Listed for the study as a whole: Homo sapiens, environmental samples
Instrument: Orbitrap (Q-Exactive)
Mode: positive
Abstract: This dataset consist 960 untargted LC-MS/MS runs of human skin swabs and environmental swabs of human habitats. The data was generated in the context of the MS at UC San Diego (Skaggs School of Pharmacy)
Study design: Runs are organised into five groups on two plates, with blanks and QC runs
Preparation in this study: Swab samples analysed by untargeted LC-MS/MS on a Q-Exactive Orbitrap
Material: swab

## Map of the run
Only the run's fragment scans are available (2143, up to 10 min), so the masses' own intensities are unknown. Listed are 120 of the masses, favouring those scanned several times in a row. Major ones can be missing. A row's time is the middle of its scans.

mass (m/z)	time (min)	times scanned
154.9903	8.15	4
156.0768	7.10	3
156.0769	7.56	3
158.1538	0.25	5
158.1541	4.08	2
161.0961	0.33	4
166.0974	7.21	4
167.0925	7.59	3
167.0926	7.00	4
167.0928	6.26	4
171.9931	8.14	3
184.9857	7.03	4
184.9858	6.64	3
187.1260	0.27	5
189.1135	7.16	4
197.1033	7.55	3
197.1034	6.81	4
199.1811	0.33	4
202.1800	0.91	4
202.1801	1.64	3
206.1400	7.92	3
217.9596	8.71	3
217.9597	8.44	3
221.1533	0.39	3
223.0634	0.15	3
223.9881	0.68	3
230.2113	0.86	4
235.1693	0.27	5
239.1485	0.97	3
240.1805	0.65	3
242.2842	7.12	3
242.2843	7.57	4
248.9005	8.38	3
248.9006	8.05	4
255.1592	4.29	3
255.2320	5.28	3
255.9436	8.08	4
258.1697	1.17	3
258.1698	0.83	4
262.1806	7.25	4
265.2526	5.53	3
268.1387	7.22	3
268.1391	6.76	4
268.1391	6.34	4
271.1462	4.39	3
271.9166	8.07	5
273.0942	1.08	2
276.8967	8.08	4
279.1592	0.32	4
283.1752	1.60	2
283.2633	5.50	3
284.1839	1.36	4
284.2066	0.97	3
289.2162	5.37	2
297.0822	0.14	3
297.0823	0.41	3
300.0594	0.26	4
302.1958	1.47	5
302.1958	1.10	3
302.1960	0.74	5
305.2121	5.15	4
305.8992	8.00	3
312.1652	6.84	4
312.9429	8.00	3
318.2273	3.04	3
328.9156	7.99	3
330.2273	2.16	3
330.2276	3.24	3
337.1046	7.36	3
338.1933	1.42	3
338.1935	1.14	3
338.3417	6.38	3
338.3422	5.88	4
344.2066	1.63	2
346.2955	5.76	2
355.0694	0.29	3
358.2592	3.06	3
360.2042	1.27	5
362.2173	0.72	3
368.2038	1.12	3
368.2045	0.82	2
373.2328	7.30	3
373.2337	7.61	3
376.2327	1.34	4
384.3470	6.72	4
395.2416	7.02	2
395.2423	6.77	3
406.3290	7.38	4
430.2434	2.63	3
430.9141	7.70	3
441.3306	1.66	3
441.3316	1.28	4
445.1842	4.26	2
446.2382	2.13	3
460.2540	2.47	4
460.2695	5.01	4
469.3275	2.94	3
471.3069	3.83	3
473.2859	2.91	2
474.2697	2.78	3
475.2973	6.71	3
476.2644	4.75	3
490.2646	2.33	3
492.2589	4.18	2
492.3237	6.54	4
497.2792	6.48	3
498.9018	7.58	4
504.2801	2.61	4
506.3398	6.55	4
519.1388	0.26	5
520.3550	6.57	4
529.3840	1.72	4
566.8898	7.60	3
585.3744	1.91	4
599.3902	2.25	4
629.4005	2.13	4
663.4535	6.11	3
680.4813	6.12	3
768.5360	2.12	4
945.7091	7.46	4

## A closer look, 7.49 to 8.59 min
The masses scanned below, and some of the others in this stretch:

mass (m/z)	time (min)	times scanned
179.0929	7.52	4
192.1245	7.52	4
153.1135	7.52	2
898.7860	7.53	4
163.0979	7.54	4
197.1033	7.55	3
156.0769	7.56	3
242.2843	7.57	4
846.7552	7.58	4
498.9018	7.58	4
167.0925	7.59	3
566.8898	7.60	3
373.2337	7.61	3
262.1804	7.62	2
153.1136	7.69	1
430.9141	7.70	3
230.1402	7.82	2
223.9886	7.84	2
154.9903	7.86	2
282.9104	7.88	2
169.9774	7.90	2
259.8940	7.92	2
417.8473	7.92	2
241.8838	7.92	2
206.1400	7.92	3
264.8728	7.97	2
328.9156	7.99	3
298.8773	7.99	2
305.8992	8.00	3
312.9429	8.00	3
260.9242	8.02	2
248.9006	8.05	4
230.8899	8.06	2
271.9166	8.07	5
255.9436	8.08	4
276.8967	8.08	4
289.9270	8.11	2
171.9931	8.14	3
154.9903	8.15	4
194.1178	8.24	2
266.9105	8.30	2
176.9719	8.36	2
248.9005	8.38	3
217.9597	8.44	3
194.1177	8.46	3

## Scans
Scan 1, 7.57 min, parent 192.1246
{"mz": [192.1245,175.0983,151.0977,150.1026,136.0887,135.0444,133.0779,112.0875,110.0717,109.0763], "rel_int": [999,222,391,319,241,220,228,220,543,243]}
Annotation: Composition C9H14N5+; not identified further.
Peak assignments: 192.1245 C9H14N5+ (precursor); 175.0983 C9H11N4+ (loss of NH3); 151.0977 C7H11N4+ (loss of C2H3N); 150.1026 C8H12N3+ (loss of CH2N2); 112.0875 C5H10N3+ (loss of C4H4N2); 110.0717 C5H8N3+ (loss of C4H6N2); 109.0763 C6H9N2+ (loss of C3H5N3)

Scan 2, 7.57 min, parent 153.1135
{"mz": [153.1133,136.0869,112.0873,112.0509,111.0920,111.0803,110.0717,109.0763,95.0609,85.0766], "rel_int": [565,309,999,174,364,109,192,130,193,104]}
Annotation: Composition C7H13N4+; not identified further.
Peak assignments: 153.1133 C7H13N4+ (precursor); 136.0869 C7H10N3+ (loss of NH3); 112.0873 C5H10N3+ (loss of C2H3N); 111.0920 C6H11N2+ (loss of CH2N2); 110.0717 C5H8N3+ (loss of C2H5N); 109.0763 C6H9N2+ (loss of CH4N2); 95.0609 C5H7N2+ (loss of C2H6N2); 85.0766 C4H9N2+ (loss of C3H4N2)

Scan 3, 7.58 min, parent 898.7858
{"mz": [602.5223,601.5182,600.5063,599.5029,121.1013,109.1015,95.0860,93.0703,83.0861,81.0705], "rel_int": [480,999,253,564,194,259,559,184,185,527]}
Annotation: Level 3: TG 54:5 | C57H100O6 | [M+NH4]+. Only the total of carbons and double bonds is known.
Peak assignments: 601.5182 C39H69O4+; 599.5029 C39H67O4+; 121.1013 C9H13+; 109.1015 C8H13+; 95.0860 C7H11+; 93.0703 C7H9+; 83.0861 C6H11+; 81.0705 C6H9+

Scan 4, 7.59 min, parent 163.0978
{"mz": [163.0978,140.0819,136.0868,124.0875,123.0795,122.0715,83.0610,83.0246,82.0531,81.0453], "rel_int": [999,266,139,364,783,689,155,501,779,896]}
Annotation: Composition C8H11N4+; not identified further.
Peak assignments: 163.0978 C8H11N4+ (precursor); 136.0868 C7H10N3+ (loss of HCN); 124.0875 C6H10N3+ (loss of C2HN); 123.0795 C6H9N3+•; 122.0715 C6H8N3+ (loss of C2H3N); 83.0610 C4H7N2+ (loss of C4H4N2); 81.0453 C4H5N2+ (loss of C4H6N2)

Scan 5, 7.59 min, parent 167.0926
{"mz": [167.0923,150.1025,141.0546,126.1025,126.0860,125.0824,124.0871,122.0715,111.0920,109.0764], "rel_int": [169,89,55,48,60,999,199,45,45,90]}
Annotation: C7H11N4O+; most likely C7H10N4O as [M+H]+. No structure assigned. Likely class: Organonitrogen compounds.
Possible structures for C7H10N4O [M+H]+ (probability): CC(=O)Nc1nc(C)nc(C)n1 (in silico) (6%); CC(=O)Nc1nnc(C)c(C)n1 (in silico) (5%); N-[6-(methylamino)pyrimidin-4-yl]acetamide, CNc1cc(NC(C)=O)ncn1 (4%); something else (85%)
Peak assignments: 167.0923 C7H11N4O+ (precursor); 125.0824 C5H9N4+ (loss of C2H2O); 124.0871 C6H10N3+ (loss of HNCO); 122.0715 C6H8N3+ (loss of CH3NO); 111.0920 C6H11N2+ (loss of CN2O); 109.0764 C6H9N2+ (loss of CH2N2O)

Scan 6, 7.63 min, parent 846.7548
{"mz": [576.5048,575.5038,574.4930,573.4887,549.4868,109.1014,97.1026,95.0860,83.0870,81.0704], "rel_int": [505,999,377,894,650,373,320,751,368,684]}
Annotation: [M+NH4]+ of TG 50:3, C53H96O6 (rule-based lipid annotation). Sum composition; the individual chains are not resolved.
Peak assignments: 575.5038 C37H67O4+; 573.4887 C37H65O4+; 109.1014 C8H13+; 95.0860 C7H11+; 81.0704 C6H9+

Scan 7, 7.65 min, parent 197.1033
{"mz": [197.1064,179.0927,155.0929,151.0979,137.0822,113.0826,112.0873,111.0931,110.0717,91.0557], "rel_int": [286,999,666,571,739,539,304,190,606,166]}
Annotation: C8H13N4O2+; most likely C8H12N4O2 as [M+H]+. No structure assigned.
Peak assignments: 179.0927 C8H11N4O+ (loss of H2O); 155.0929 C6H11N4O+ (loss of C2H2O); 151.0979 C7H11N4+ (loss of CH2O2); 137.0822 C6H9N4+ (loss of C2H4O2); 113.0826 C4H9N4+ (loss of C4H4O2); 112.0873 C5H10N3+ (loss of C3H3NO2); 110.0717 C5H8N3+ (loss of C3H5NO2)

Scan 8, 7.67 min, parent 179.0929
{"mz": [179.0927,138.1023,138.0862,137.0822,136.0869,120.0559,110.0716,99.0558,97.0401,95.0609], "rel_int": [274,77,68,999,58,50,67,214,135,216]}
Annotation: Composition C8H11N4O+; not identified further.
Peak assignments: 179.0927 C8H11N4O+ (precursor); 137.0822 C6H9N4+ (loss of C2H2O); 136.0869 C7H10N3+ (loss of HNCO); 120.0559 C6H6N3+ (loss of C2H5NO); 110.0716 C5H8N3+ (loss of C3H3NO); 99.0558 C4H7N2O+ (loss of C4H4N2); 97.0401 C4H5N2O+ (loss of C4H6N2); 95.0609 C5H7N2+ (loss of C3H4N2O)

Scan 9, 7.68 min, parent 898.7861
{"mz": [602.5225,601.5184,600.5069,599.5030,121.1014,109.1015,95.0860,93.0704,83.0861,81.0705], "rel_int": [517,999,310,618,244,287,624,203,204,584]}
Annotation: Lipid: TG 54:5 (C57H100O6, [M+NH4]+). Only the total of carbons and double bonds is known.
Peak assignments: 601.5184 C39H69O4+; 599.5030 C39H67O4+; 121.1014 C9H13+; 109.1015 C8H13+; 95.0860 C7H11+; 93.0704 C7H9+; 83.0861 C6H11+; 81.0705 C6H9+

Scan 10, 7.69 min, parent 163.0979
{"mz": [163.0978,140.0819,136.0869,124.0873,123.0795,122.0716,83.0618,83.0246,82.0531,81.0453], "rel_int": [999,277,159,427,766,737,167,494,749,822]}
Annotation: Composition C8H11N4+; not identified further.
Peak assignments: 163.0978 C8H11N4+ (precursor); 136.0869 C7H10N3+ (loss of HCN); 124.0873 C6H10N3+ (loss of C2HN); 123.0795 C6H9N3+•; 122.0716 C6H8N3+ (loss of C2H3N); 81.0453 C4H5N2+ (loss of C4H6N2)

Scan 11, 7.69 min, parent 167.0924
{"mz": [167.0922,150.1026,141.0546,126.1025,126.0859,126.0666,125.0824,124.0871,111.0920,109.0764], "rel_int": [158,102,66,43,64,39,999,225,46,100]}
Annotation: Composition C7H11N4O+; not identified further.
Peak assignments: 167.0922 C7H11N4O+ (precursor); 125.0824 C5H9N4+ (loss of C2H2O); 124.0871 C6H10N3+ (loss of HNCO); 111.0920 C6H11N2+ (loss of CN2O); 109.0764 C6H9N2+ (loss of CH2N2O)

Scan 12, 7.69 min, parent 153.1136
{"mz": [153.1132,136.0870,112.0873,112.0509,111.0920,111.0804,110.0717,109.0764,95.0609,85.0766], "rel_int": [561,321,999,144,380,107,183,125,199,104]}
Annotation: Composition C7H13N4+; not identified further.
Peak assignments: 153.1132 C7H13N4+ (precursor); 136.0870 C7H10N3+ (loss of NH3); 112.0873 C5H10N3+ (loss of C2H3N); 111.0920 C6H11N2+ (loss of CH2N2); 110.0717 C5H8N3+ (loss of C2H5N); 109.0764 C6H9N2+ (loss of CH4N2); 95.0609 C5H7N2+ (loss of C2H6N2); 85.0766 C4H9N2+ (loss of C3H4N2)

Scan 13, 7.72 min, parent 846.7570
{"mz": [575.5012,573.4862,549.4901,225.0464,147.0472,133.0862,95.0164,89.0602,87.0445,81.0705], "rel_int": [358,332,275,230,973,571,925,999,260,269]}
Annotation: Lipid: TG 50:3 (C53H96O6, [M+NH4]+).
Peak assignments: 549.4901 C35H65O4+; 87.0445 C4H7O2+; 81.0705 C6H9+

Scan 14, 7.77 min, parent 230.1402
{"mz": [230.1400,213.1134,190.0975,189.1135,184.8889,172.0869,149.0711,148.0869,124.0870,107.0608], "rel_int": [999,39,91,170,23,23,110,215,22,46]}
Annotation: Composition C12H16N5+; not identified further.
Peak assignments: 230.1400 C12H16N5+ (precursor); 213.1134 C12H13N4+ (loss of NH3); 189.1135 C10H13N4+ (loss of C2H3N); 172.0869 C10H10N3+ (loss of C2H6N2); 148.0869 C8H10N3+ (loss of C4H6N2); 124.0870 C6H10N3+ (loss of C6H6N2); 107.0608 C6H7N2+ (loss of C6H9N3)

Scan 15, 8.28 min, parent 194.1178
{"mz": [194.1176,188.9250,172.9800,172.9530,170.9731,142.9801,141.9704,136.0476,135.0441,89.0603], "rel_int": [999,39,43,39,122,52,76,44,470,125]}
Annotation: Composition C11H16NO2+; not identified further.
Peak assignments: 194.1176 C11H16NO2+ (precursor); 135.0441 C8H7O2+ (loss of C3H9N)

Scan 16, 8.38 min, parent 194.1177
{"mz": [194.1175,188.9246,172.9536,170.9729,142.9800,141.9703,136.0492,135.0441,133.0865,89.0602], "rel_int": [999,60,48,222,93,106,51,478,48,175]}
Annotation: Composition C11H16NO2+; not identified further.
Peak assignments: 194.1175 C11H16NO2+ (precursor); 135.0441 C8H7O2+ (loss of C3H9N)

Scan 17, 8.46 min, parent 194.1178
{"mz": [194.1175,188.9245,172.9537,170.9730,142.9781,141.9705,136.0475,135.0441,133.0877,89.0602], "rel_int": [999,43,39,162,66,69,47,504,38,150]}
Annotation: Composition C11H16NO2+; not identified further.
Peak assignments: 194.1175 C11H16NO2+ (precursor); 135.0441 C8H7O2+ (loss of C3H9N)

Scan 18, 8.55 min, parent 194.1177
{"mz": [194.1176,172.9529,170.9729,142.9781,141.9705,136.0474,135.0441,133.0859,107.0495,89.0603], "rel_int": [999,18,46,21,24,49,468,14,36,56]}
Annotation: Composition C11H16NO2+; not identified further.
Peak assignments: 194.1176 C11H16NO2+ (precursor); 135.0441 C8H7O2+ (loss of C3H9N); 107.0495 C7H7O+ (loss of C4H9NO)

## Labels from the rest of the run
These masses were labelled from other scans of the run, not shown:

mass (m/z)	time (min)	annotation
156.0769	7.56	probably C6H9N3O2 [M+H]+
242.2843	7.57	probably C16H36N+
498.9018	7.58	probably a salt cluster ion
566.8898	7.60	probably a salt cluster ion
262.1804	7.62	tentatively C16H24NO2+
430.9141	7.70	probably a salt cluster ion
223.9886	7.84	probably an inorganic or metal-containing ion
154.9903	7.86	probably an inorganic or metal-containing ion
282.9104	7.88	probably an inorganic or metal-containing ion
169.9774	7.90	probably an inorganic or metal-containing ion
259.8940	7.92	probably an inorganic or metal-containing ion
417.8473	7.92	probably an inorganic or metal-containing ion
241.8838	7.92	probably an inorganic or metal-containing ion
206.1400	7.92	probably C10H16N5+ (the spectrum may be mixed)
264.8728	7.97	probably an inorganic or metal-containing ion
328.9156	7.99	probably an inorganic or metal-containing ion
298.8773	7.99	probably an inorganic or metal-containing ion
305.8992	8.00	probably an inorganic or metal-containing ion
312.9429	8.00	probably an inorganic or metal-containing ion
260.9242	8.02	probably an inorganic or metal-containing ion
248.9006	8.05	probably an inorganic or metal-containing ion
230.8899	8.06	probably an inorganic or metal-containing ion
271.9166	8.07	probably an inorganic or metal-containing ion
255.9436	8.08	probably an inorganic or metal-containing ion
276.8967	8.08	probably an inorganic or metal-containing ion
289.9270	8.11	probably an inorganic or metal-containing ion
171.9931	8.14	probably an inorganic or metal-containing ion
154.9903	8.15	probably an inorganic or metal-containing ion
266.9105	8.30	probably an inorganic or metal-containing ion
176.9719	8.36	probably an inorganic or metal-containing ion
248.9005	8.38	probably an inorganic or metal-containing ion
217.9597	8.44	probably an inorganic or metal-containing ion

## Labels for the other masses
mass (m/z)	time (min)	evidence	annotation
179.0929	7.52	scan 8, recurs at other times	C8H11N4O+ (perhaps background, or a peak's tail)
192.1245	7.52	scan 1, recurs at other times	C9H14N5+ (perhaps background, or a peak's tail)
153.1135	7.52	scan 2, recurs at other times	C7H13N4+ (perhaps background, or a peak's tail)
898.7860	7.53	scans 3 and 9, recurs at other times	TG 54:5, C57H100O6 [M+NH4]+ (perhaps background, or a peak's tail)
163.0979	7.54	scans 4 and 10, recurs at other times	C8H11N4+ (perhaps background, or a peak's tail)
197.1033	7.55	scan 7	probably C8H12N4O2 [M+H]+
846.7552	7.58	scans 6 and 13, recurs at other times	TG 50:3, C53H96O6 [M+NH4]+ (perhaps background, or a peak's tail)
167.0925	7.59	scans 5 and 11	probably C7H10N4O [M+H]+
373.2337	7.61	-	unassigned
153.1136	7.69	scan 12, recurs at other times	C7H13N4+ (perhaps background, or a peak's tail)
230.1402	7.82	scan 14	C12H16N5+
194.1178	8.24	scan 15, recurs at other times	C11H16NO2+ (perhaps background, or a peak's tail)
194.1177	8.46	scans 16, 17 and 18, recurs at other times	C11H16NO2+ (perhaps background, or a peak's tail)